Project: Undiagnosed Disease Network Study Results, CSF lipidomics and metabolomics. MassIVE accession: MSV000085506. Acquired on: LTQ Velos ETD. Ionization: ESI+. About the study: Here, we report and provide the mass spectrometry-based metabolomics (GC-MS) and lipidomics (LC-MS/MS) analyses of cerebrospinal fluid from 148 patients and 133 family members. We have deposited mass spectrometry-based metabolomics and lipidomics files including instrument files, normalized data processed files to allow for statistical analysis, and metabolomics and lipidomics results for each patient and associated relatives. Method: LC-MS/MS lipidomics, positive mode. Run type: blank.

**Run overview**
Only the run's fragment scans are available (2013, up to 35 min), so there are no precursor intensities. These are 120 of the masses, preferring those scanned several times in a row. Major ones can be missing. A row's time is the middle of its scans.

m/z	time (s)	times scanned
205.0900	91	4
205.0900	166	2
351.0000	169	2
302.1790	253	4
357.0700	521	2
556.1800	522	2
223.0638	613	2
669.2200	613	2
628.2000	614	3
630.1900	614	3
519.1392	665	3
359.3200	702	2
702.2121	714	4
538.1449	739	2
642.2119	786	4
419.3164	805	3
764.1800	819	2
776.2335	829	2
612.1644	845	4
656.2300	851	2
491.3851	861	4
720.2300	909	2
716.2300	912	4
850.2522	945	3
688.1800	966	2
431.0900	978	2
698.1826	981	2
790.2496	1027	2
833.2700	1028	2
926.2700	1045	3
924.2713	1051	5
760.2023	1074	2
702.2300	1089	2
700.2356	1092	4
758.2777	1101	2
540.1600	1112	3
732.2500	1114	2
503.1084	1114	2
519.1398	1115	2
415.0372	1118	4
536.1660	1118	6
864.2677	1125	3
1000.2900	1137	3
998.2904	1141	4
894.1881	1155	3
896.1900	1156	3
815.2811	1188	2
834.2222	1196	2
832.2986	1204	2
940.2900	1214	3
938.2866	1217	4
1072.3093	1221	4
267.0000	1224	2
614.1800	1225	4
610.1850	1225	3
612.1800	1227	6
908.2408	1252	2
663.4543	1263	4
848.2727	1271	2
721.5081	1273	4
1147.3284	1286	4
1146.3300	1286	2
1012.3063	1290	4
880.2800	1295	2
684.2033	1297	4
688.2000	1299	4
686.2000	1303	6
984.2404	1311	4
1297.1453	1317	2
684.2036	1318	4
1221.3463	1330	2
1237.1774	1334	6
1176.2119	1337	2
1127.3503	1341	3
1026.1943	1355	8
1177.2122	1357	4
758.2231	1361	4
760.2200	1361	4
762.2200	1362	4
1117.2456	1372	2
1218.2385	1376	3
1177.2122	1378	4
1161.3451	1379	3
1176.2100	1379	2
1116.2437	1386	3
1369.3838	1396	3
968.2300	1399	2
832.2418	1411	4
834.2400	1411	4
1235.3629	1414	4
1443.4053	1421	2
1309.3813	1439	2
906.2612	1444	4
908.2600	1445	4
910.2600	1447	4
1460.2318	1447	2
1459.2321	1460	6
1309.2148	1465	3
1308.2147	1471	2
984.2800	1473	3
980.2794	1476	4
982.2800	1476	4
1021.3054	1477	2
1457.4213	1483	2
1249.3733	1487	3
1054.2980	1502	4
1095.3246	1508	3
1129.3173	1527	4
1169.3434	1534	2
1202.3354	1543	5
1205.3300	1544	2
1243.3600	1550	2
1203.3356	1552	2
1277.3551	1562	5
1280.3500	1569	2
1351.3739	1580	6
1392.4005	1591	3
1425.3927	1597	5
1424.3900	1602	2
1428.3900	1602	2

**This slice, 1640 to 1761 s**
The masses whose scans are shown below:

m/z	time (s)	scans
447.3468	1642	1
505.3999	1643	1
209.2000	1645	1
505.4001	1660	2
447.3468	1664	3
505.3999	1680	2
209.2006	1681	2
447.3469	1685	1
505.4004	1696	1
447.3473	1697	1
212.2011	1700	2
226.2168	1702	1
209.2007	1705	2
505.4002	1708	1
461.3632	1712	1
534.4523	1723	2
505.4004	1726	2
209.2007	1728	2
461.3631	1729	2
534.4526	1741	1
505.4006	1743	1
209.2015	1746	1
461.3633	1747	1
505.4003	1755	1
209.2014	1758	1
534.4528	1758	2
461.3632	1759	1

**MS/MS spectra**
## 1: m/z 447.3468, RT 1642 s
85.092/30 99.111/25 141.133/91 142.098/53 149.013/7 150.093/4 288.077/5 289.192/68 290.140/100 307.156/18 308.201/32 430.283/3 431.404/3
Ion formula probably C28H47O4+. A better scan would help confirm this. Much of the strong signal is not assigned to this ion.

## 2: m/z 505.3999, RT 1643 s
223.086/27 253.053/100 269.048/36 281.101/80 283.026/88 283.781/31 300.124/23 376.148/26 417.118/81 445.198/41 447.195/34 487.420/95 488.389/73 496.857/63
Ion formula probably C30H53N2O4+. A better scan would help confirm this. Much of the strong signal is not assigned to this ion.

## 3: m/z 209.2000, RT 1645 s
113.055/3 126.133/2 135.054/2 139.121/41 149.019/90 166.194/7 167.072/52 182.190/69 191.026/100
Composition C13H25N2+; not identified further. A better scan would help confirm this. Much of the strong signal is not assigned to this ion.

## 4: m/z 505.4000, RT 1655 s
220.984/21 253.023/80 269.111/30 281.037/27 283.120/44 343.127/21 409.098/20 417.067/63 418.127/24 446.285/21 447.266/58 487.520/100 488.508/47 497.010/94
Ion formula probably C30H53N2O4+. A better scan would help confirm this.

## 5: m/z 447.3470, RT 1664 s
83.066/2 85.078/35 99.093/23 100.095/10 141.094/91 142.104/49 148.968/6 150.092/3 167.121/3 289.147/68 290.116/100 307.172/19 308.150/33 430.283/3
Ion formula probably C28H47O4+. Much of the strong signal is not assigned to this ion.

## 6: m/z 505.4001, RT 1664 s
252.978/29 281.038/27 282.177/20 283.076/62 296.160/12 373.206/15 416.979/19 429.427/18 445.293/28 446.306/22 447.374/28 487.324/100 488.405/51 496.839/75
Ion formula probably C30H53N2O4+. A better scan would help confirm this. Much of the strong signal is not assigned to this ion.

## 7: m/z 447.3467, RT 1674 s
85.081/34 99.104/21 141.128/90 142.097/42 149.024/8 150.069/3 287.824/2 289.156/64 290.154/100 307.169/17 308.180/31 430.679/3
Ion formula probably C28H47O4+. Much of the strong signal is not assigned to this ion.

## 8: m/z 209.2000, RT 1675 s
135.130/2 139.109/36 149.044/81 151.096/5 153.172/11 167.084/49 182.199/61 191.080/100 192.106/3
Ion formula probably C13H25N2+. A better scan would help confirm this. Much of the strong signal is not assigned to this ion.

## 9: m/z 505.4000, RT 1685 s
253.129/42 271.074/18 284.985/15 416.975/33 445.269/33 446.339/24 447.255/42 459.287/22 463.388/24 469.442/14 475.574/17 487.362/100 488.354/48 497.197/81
Composition C30H53N2O4+; not identified further. A better scan would help confirm this.

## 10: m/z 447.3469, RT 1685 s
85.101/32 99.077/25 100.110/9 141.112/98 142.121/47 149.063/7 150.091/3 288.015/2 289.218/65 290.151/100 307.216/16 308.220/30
Ion formula probably C28H47O4+. Much of the strong signal is not assigned to this ion.

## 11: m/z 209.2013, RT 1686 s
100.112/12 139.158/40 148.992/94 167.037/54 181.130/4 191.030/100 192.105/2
Composition C13H25N2+; not identified further. A better scan would help confirm this. Much of the strong signal is not assigned to this ion.

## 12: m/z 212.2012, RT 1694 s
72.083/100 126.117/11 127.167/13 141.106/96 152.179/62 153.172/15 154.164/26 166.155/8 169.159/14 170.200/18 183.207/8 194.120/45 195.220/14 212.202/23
Ion formula probably C13H26NO+. Much of the strong signal is not assigned to this ion.

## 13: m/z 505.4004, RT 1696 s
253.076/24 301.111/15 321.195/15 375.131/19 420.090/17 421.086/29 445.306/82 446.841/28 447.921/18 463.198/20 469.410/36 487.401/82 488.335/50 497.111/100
Ion formula probably C30H53N2O4+. A better scan would help confirm this.

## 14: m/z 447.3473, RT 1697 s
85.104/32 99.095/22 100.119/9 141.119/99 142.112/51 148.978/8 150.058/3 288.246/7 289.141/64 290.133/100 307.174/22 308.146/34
Ion formula probably C28H47O4+. A better scan would help confirm this. Much of the strong signal is not assigned to this ion.

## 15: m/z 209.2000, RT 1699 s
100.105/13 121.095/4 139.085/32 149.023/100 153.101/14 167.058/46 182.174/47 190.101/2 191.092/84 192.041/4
Ion formula probably C13H25N2+. A better scan would help confirm this. Much of the strong signal is not assigned to this ion.

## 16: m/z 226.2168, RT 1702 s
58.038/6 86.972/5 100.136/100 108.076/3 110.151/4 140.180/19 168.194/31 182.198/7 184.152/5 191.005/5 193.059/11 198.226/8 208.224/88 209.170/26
Ion formula probably C14H28NO+. A better scan would help confirm this. Much of the strong signal is not assigned to this ion.

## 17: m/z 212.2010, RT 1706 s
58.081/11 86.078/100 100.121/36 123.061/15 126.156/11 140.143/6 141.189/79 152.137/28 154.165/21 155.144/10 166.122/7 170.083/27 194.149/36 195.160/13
Ion formula probably C13H26NO+. Much of the strong signal is not assigned to this ion.

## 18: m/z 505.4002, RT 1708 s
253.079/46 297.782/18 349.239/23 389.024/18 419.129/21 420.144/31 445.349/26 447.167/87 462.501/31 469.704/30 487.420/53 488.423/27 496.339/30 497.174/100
Ion formula probably C30H53N2O4+. A better scan would help confirm this. Much of the strong signal is not assigned to this ion.

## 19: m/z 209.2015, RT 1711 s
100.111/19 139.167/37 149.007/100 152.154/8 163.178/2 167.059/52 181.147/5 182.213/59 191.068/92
Composition C13H25N2+; not identified further. A better scan would help confirm this. Much of the strong signal is not assigned to this ion.

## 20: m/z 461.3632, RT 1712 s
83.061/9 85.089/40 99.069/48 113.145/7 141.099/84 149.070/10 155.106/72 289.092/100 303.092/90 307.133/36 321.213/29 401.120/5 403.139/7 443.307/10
Ion formula probably C29H49O4+. This ion alone may not settle the call. Much of the strong signal is not assigned to this ion.

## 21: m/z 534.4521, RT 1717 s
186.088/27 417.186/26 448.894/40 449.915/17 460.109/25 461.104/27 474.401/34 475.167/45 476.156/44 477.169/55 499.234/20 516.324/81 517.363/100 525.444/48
Ion formula probably C33H60NO4+. A better scan would help confirm this.

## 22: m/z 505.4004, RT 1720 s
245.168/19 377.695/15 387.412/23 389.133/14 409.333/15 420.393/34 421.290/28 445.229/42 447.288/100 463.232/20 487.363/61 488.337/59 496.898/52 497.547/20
Ion formula probably C30H53N2O4+. A better scan would help confirm this.

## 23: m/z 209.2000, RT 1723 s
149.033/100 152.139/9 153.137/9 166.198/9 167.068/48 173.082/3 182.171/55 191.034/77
Ion formula probably C13H25N2+. A better scan would help confirm this. Much of the strong signal is not assigned to this ion.

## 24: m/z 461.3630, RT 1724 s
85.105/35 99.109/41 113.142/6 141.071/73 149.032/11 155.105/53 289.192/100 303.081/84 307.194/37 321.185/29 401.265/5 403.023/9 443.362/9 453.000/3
Ion formula probably C29H49O4+. This ion alone may not settle the call. Much of the strong signal is not assigned to this ion.

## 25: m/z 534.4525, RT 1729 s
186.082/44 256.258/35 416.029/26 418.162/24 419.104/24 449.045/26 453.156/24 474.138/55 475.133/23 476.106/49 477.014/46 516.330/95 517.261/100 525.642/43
Ion formula probably C33H60NO4+. A better scan would help confirm this.

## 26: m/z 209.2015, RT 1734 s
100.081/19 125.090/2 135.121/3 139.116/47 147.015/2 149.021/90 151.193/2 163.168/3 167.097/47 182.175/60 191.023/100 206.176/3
Ion formula probably C13H25N2+. A better scan would help confirm this. Much of the strong signal is not assigned to this ion.

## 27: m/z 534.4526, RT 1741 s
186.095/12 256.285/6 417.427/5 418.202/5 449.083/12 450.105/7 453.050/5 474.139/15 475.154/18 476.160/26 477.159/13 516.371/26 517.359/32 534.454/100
Ion formula probably C33H60NO4+. A better scan would help confirm this. Much of the strong signal is not assigned to this ion.

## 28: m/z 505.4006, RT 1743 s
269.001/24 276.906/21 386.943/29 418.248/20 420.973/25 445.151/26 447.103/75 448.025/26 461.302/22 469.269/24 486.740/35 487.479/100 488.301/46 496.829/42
Ion formula probably C30H53N2O4+. A better scan would help confirm this. Much of the strong signal is not assigned to this ion.

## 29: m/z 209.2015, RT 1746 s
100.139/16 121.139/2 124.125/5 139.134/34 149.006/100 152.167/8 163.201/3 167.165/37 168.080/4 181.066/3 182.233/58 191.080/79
Ion formula probably C13H25N2+. A better scan would help confirm this. Much of the strong signal is not assigned to this ion.

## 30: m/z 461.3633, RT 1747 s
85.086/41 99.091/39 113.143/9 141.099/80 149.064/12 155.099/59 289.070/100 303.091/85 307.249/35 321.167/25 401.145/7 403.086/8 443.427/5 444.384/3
Ion formula probably C29H49O4+. This ion alone may not settle the call. Much of the strong signal is not assigned to this ion.

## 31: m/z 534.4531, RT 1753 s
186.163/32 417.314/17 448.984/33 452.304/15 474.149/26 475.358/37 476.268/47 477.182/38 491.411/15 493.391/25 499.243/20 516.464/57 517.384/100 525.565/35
Ion formula probably C33H60NO4+. A better scan would help confirm this. Much of the strong signal is not assigned to this ion.

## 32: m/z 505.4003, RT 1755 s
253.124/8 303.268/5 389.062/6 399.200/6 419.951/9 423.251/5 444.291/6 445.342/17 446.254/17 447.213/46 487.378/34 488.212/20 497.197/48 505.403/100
Ion formula probably C30H53N2O4+. A better scan would help confirm this.

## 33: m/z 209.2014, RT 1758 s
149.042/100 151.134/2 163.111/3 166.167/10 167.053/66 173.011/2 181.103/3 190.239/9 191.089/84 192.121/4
Reads as siloxane background ion. A better scan would help confirm this. Estimated probability 0.93.

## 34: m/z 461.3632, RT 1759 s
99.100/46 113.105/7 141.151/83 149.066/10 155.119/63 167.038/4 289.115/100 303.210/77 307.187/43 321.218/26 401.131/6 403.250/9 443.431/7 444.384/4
Ion formula probably C29H49O4+. This ion alone may not settle the call. Much of the strong signal is not assigned to this ion.

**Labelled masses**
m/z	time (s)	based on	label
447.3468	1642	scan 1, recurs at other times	tentatively C28H47O4+ (the spectrum may be mixed) (perhaps background, or a peak's tail)
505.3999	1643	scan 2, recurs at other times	tentatively C30H53N2O4+ (the spectrum may be mixed) (perhaps background, or a peak's tail)
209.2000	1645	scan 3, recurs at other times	probably C13H25N2+ (the spectrum may be mixed) (perhaps background, or a peak's tail)
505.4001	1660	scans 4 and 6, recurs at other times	tentatively C30H53N2O4+ (perhaps background, or a peak's tail)
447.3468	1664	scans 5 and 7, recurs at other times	tentatively C28H47O4+ (the spectrum may be mixed) (perhaps background, or a peak's tail)
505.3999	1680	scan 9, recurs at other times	probably C30H53N2O4+ (perhaps background, or a peak's tail)
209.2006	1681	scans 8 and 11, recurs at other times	tentatively C13H25N2+ (the spectrum may be mixed) (perhaps background, or a peak's tail)
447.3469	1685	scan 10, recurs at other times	tentatively C28H47O4+ (the spectrum may be mixed) (perhaps background, or a peak's tail)
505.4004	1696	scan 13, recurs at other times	tentatively C30H53N2O4+ (perhaps background, or a peak's tail)
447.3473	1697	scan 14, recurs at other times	tentatively C28H47O4+ (the spectrum may be mixed) (perhaps background, or a peak's tail)
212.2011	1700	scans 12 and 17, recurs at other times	tentatively C13H26NO+ (the spectrum may be mixed) (perhaps background, or a peak's tail)
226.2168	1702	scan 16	tentatively C14H28NO+ (the spectrum may be mixed)
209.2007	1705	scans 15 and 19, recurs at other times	tentatively C13H25N2+ (the spectrum may be mixed) (perhaps background, or a peak's tail)
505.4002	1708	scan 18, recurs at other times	tentatively C30H53N2O4+ (the spectrum may be mixed) (perhaps background, or a peak's tail)
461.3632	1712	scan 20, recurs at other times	tentatively C29H49O4+ (the spectrum may be mixed) (perhaps background, or a peak's tail)
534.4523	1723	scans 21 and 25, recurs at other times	tentatively C33H60NO4+ (perhaps background, or a peak's tail)
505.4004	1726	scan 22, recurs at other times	tentatively C30H53N2O4+ (perhaps background, or a peak's tail)
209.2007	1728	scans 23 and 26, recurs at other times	tentatively C13H25N2+ (the spectrum may be mixed) (perhaps background, or a peak's tail)
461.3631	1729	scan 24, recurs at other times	tentatively C29H49O4+ (the spectrum may be mixed) (perhaps background, or a peak's tail)
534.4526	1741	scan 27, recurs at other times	tentatively C33H60NO4+ (the spectrum may be mixed) (perhaps background, or a peak's tail)
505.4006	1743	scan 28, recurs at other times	tentatively C30H53N2O4+ (the spectrum may be mixed) (perhaps background, or a peak's tail)
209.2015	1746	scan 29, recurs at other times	tentatively C13H25N2+ (the spectrum may be mixed) (perhaps background, or a peak's tail)
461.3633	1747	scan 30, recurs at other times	tentatively C29H49O4+ (the spectrum may be mixed) (perhaps background, or a peak's tail)
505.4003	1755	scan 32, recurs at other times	tentatively C30H53N2O4+ (perhaps background, or a peak's tail)
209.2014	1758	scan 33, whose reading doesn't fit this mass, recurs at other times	unlabelled (perhaps background, or a peak's tail)
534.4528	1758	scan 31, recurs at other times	tentatively C33H60NO4+ (the spectrum may be mixed) (perhaps background, or a peak's tail)
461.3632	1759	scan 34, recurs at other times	tentatively C29H49O4+ (the spectrum may be mixed) (perhaps background, or a peak's tail)